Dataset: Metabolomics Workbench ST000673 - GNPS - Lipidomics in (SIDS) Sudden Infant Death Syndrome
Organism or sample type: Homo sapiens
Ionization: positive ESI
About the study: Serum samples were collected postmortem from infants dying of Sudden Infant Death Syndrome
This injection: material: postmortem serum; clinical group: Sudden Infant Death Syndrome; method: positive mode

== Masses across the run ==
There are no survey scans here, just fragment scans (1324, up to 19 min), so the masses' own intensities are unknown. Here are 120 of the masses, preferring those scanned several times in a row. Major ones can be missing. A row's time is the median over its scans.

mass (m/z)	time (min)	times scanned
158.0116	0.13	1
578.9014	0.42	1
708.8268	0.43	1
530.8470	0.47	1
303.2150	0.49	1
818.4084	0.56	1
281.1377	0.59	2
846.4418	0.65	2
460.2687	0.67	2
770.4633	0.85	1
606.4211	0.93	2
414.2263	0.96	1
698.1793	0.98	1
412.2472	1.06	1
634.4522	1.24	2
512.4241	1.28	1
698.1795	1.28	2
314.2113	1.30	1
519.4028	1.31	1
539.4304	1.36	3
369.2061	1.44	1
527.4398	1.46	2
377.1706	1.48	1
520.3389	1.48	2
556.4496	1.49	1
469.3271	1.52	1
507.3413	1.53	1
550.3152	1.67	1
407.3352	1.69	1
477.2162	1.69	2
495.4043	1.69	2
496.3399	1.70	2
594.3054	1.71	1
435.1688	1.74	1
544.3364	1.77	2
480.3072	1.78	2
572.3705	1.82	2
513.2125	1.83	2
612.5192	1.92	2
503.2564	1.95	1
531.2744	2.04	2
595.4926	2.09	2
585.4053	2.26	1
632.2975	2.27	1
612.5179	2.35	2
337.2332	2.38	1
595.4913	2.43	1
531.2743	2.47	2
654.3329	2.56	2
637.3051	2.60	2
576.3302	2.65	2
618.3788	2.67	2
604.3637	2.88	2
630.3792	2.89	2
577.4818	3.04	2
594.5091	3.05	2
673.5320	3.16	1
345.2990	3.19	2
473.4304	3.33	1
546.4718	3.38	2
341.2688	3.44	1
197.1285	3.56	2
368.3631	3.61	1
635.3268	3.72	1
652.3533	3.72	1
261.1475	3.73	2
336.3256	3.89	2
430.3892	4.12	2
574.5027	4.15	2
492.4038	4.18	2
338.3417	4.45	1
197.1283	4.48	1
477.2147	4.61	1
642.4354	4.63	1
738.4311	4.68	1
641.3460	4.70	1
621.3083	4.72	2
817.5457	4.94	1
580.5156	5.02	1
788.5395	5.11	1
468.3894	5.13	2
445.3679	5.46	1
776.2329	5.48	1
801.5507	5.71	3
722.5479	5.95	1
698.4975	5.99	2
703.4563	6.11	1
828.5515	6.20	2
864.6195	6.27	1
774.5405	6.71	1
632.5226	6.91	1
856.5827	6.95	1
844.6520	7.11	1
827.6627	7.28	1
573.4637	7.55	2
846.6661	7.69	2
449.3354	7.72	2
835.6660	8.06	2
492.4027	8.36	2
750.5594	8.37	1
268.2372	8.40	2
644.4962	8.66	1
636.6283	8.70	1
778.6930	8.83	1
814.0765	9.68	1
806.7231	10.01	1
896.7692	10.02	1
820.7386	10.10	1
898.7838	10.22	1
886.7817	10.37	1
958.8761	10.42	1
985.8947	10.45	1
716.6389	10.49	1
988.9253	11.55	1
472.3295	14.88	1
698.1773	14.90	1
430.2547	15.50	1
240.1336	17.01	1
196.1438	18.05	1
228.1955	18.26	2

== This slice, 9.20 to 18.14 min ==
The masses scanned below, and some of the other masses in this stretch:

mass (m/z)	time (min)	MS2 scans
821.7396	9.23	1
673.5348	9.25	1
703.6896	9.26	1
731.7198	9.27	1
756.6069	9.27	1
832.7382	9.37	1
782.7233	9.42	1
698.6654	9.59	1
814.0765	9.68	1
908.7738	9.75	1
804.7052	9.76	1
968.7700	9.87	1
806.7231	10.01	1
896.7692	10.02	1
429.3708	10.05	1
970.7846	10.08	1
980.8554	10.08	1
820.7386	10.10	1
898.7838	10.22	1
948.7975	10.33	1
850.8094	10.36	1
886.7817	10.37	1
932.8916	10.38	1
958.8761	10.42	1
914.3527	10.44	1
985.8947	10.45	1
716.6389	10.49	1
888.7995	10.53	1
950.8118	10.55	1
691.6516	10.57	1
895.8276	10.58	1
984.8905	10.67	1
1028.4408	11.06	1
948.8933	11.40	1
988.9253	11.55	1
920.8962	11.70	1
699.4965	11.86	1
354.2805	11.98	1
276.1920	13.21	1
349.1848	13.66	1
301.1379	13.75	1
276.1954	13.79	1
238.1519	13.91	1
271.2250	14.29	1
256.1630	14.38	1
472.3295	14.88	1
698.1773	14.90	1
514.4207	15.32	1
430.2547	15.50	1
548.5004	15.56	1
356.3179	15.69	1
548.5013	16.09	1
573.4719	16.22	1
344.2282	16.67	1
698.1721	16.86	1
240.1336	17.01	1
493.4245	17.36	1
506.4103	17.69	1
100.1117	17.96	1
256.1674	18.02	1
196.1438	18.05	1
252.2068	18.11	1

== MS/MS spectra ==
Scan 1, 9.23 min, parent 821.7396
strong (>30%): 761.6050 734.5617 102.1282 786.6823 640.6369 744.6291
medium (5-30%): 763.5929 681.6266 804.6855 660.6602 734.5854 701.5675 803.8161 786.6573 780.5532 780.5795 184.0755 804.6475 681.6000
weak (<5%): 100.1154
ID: Best ion formula, uncertain: C51H98NO6+. The selected precursor is its M+1 isotope peak.

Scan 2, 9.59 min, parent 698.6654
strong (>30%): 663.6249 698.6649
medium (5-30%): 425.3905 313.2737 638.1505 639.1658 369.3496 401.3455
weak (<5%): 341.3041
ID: Tentative formulas, best first: C43H88NO5+, score 0.85. Under C43H88NO5+: assigned product ions: 663.6249 C43H83O4+, 369.3496 C27H45+, 341.3041 C21H41O3+, 313.2737 C19H37O3+. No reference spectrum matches.

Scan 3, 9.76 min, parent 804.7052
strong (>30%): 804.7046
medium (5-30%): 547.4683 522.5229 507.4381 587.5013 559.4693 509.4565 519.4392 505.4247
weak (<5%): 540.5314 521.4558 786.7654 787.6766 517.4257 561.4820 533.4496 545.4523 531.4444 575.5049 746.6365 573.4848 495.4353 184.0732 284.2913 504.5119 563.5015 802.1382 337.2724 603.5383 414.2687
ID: Composition C50H94NO6+; not identified further. Estimated probability 0.98.
Peak formulas, by exact mass:
m/z 804.7046 C50H94NO6+ (precursor)
m/z 787.6766 C50H91O6+ loss of NH3
m/z 603.5383 C39H71O4+
m/z 587.5013 C38H67O4+
m/z 575.5049 C37H67O4+
m/z 573.4848 C37H65O4+
m/z 563.5015 C36H67O4+
m/z 559.4693 C36H63O4+
m/z 531.4444 C34H59O4+
m/z 522.5229 C34H68NO2+
m/z 521.4558 C33H61O4+
m/z 519.4392 C33H59O4+
m/z 517.4257 C33H57O4+
m/z 509.4565 C32H61O4+
m/z 507.4381 C32H59O4+
m/z 505.4247 C32H57O4+
m/z 504.5119 C34H66NO+
m/z 337.2724 C21H37O3+

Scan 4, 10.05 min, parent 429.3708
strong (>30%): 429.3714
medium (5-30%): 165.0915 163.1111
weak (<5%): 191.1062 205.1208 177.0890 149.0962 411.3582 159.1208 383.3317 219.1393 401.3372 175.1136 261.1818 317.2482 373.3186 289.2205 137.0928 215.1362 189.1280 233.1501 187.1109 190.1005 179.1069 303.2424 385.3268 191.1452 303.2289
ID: Losses from the precursor: C2H6O to 383.3317. Tentative formulas, best first: C29H49O2+, score 0.85; C24H49N2O4+, score 0.09. Under C29H49O2+: fragments: 383.3317 C27H43O+, 317.2482 C21H33O2+, 219.1393 C14H19O2+, 191.1062 C12H15O2+, 189.1280 C13H17O+, 187.1109 C13H15O+, 179.1069 C11H15O2+, 165.0915 C10H13O2+, 163.1111 C11H15O+, 149.0962 C10H13O+. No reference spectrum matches.

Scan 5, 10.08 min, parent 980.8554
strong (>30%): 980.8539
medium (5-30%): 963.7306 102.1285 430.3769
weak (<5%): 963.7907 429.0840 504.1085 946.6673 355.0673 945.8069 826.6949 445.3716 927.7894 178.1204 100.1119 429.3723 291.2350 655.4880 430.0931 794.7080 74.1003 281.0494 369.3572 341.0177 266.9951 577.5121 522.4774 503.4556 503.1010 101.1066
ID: Small ions: 102.1285 C6H16N+, 100.1119 C6H14N+. Formula: undetermined. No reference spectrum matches.

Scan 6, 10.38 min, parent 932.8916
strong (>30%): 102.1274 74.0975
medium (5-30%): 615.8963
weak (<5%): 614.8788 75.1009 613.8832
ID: Small ions: 102.1274 C6H16N+, 74.0975 C4H12N+. Formula: undetermined. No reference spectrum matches.

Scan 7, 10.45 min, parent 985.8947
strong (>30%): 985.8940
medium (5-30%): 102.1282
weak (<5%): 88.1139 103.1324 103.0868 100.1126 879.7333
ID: Best ion formula, uncertain: C63H118NO6+. The selected precursor is its M+1 isotope peak. Estimated probability 0.83.

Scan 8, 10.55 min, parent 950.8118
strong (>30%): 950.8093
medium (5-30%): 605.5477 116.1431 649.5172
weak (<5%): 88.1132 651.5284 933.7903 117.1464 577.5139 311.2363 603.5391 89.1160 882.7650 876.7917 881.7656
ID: Losses from the precursor: NH3 to 933.7903. Small ions: 116.1431 C7H18N+, 88.1132 C5H14N+. Formula: undetermined. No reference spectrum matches.

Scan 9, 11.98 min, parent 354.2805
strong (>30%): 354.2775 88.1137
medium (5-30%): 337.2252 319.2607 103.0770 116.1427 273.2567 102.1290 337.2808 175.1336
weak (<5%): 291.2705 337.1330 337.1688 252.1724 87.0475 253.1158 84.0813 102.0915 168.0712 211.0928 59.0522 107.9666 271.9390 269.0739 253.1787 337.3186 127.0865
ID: Small ions: 116.1427 C7H18N+, 84.0813 C5H10N+. Formula: undetermined. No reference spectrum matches.

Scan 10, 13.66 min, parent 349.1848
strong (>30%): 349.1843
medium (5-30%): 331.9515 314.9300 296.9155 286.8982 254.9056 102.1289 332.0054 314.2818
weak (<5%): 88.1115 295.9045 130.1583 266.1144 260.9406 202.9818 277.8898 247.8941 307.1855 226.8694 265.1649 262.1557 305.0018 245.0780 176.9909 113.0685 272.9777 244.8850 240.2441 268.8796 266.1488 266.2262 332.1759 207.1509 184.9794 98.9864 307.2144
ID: Small ions: 130.1583 C8H20N+, 88.1115 C5H14N+. Formula: undetermined. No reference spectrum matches.

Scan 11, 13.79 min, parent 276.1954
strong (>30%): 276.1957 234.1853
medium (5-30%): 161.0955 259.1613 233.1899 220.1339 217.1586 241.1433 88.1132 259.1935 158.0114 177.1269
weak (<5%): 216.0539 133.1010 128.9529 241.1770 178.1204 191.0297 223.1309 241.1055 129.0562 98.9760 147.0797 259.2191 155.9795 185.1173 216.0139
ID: Likely formula C17H25NO2 ([M+H]+, ion C17H26NO2+). Estimated probability 0.80.
Peak formulas, by exact mass:
m/z 276.1957 C17H26NO2+ (precursor)
m/z 234.1853 C15H24NO+ loss of C2H2O
m/z 233.1899 C16H25O+ loss of HNCO
m/z 220.1339 C13H18NO2+ loss of C4H8
m/z 217.1586 C15H21O+ loss of C2H5NO
m/z 177.1269 C12H17O+ loss of C5H9NO
m/z 161.0955 C11H13O+
m/z 147.0797 C10H11O+
m/z 133.1010 C10H13+
m/z 88.1132 C5H14N+

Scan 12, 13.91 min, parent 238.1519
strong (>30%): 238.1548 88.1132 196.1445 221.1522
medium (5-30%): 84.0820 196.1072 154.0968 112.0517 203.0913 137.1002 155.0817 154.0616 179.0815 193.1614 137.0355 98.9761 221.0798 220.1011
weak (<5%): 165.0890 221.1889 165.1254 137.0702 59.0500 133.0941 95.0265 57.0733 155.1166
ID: Small ions: 88.1132 C5H14N+. Formula: undetermined. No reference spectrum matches.

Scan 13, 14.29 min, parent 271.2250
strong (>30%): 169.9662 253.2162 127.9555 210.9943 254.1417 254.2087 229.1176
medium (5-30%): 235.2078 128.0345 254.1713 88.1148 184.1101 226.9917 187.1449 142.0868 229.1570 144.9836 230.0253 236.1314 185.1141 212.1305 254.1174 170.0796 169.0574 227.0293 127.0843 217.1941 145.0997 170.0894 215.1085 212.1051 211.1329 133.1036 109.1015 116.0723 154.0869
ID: Losses from the precursor: H2O to 253.2162, 3 H2O to 217.1941. Formula: undetermined. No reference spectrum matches.

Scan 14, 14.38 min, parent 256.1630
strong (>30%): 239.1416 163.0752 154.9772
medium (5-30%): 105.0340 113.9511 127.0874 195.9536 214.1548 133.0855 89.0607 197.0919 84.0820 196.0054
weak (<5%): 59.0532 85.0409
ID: Small ions: 89.0607 C4H9O2+. Formula: undetermined. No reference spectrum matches.

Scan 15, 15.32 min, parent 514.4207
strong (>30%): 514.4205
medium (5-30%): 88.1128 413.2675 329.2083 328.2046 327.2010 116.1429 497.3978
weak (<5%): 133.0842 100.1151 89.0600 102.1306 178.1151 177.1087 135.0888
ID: Small ions: 116.1429 C7H18N+, 89.0600 C4H9O2+, 88.1128 C5H14N+. Formula: undetermined. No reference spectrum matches.

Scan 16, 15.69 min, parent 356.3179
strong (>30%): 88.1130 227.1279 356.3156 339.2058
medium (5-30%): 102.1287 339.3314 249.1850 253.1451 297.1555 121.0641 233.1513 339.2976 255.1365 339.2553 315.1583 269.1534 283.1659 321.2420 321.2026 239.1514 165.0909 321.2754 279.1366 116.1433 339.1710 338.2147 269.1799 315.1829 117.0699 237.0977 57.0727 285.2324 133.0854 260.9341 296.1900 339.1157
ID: Small ions: 117.0699 C9H9+, 116.1433 C7H18N+, 102.1287 C6H16N+, 88.1130 C5H14N+. Formula: undetermined. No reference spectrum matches.

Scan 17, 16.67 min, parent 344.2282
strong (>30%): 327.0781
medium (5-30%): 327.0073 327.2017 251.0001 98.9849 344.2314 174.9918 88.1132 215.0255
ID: Best ion formula, uncertain: C14H34NO8+. The call may need more than this one scan. Some main peaks are unassigned, so the spectrum may be mixed.

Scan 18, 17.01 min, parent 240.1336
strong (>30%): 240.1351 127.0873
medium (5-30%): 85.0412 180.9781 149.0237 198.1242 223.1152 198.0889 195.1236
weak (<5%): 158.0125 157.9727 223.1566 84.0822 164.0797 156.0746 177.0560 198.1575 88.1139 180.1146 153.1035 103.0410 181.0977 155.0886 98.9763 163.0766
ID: Losses from the precursor: C2H2O to 198.1242. Small ions: 127.0873 C6H11N2O+. Formula: undetermined. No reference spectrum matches.

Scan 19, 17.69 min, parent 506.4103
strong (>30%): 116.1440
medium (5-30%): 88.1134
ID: Small ions: 116.1440 C7H18N+. Tentative formulas, best first: C33H52N3O+, score 0.23. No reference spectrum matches.

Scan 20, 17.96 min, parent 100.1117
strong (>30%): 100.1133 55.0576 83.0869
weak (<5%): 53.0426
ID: Best ion formula, uncertain: C6H14N+. This scan alone may not settle the call.

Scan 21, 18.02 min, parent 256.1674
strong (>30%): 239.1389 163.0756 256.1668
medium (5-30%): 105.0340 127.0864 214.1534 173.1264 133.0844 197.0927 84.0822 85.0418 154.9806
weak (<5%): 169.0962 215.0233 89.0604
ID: Best ion formula, uncertain: C12H22N3O3+. Estimated probability 0.87.
Peak formulas, by exact mass:
m/z 256.1668 C12H22N3O3+ (precursor)
m/z 239.1389 C12H19N2O3+ loss of NH3
m/z 197.0927 C9H13N2O3+ loss of C3H9N
m/z 163.0756 C10H11O2+
m/z 127.0864 C6H11N2O+
m/z 105.0340 C7H5O+

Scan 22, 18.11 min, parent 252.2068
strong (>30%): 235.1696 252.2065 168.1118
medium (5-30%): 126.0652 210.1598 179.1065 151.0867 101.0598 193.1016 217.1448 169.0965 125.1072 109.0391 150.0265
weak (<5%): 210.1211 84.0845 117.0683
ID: Losses from the precursor: C3H6 to 210.1598. Small ions: 125.1072 C7H13N2+, 109.0391 C5H5N2O+. Formula: undetermined. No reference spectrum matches.

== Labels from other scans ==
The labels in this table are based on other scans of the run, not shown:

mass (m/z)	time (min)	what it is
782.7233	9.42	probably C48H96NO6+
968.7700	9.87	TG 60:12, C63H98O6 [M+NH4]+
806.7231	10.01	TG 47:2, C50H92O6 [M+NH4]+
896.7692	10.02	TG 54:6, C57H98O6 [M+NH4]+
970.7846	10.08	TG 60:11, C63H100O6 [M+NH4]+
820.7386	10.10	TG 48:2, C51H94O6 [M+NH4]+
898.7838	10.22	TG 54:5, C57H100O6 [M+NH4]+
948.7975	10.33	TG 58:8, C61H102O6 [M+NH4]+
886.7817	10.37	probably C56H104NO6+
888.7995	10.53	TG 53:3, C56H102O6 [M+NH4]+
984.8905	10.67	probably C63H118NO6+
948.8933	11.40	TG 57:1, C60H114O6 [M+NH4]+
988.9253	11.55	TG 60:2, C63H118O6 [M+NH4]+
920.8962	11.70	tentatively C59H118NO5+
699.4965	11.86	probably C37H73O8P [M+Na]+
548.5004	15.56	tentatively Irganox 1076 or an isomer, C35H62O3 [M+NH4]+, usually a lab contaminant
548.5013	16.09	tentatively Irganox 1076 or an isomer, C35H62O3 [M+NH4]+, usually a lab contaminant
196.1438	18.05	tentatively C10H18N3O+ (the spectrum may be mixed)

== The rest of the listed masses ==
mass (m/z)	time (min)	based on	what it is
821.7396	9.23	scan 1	perhaps an isotope peak of C51H98NO6+
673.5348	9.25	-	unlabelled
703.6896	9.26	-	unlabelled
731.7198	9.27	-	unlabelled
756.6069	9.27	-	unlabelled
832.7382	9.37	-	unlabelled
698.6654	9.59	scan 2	unlabelled
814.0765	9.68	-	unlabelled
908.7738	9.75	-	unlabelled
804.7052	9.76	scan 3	C50H94NO6+
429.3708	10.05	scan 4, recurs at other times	unlabelled (perhaps background, or a peak's tail)
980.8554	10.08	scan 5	unlabelled
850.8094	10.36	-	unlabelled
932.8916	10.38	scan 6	unlabelled
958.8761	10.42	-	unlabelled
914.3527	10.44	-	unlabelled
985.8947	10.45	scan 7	perhaps an isotope peak of C63H118NO6+
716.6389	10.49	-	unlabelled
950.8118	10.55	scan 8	unlabelled
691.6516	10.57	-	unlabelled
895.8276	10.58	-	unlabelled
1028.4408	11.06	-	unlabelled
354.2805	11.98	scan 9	unlabelled
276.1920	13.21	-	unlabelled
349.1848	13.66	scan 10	unlabelled
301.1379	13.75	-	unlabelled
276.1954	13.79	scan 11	probably C17H25NO2 [M+H]+
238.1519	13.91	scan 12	unlabelled
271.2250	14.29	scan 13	unlabelled
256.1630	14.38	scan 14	unlabelled
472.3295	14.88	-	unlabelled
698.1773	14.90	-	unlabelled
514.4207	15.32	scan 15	unlabelled
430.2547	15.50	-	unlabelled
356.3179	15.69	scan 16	unlabelled
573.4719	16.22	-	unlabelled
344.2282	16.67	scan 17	tentatively C14H34NO8+ (the spectrum may be mixed)
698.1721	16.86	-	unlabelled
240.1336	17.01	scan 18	unlabelled
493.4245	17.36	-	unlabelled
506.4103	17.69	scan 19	unlabelled
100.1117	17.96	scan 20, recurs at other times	tentatively C6H14N+ (perhaps background, or a peak's tail)
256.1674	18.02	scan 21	tentatively C12H22N3O3+
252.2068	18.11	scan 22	unlabelled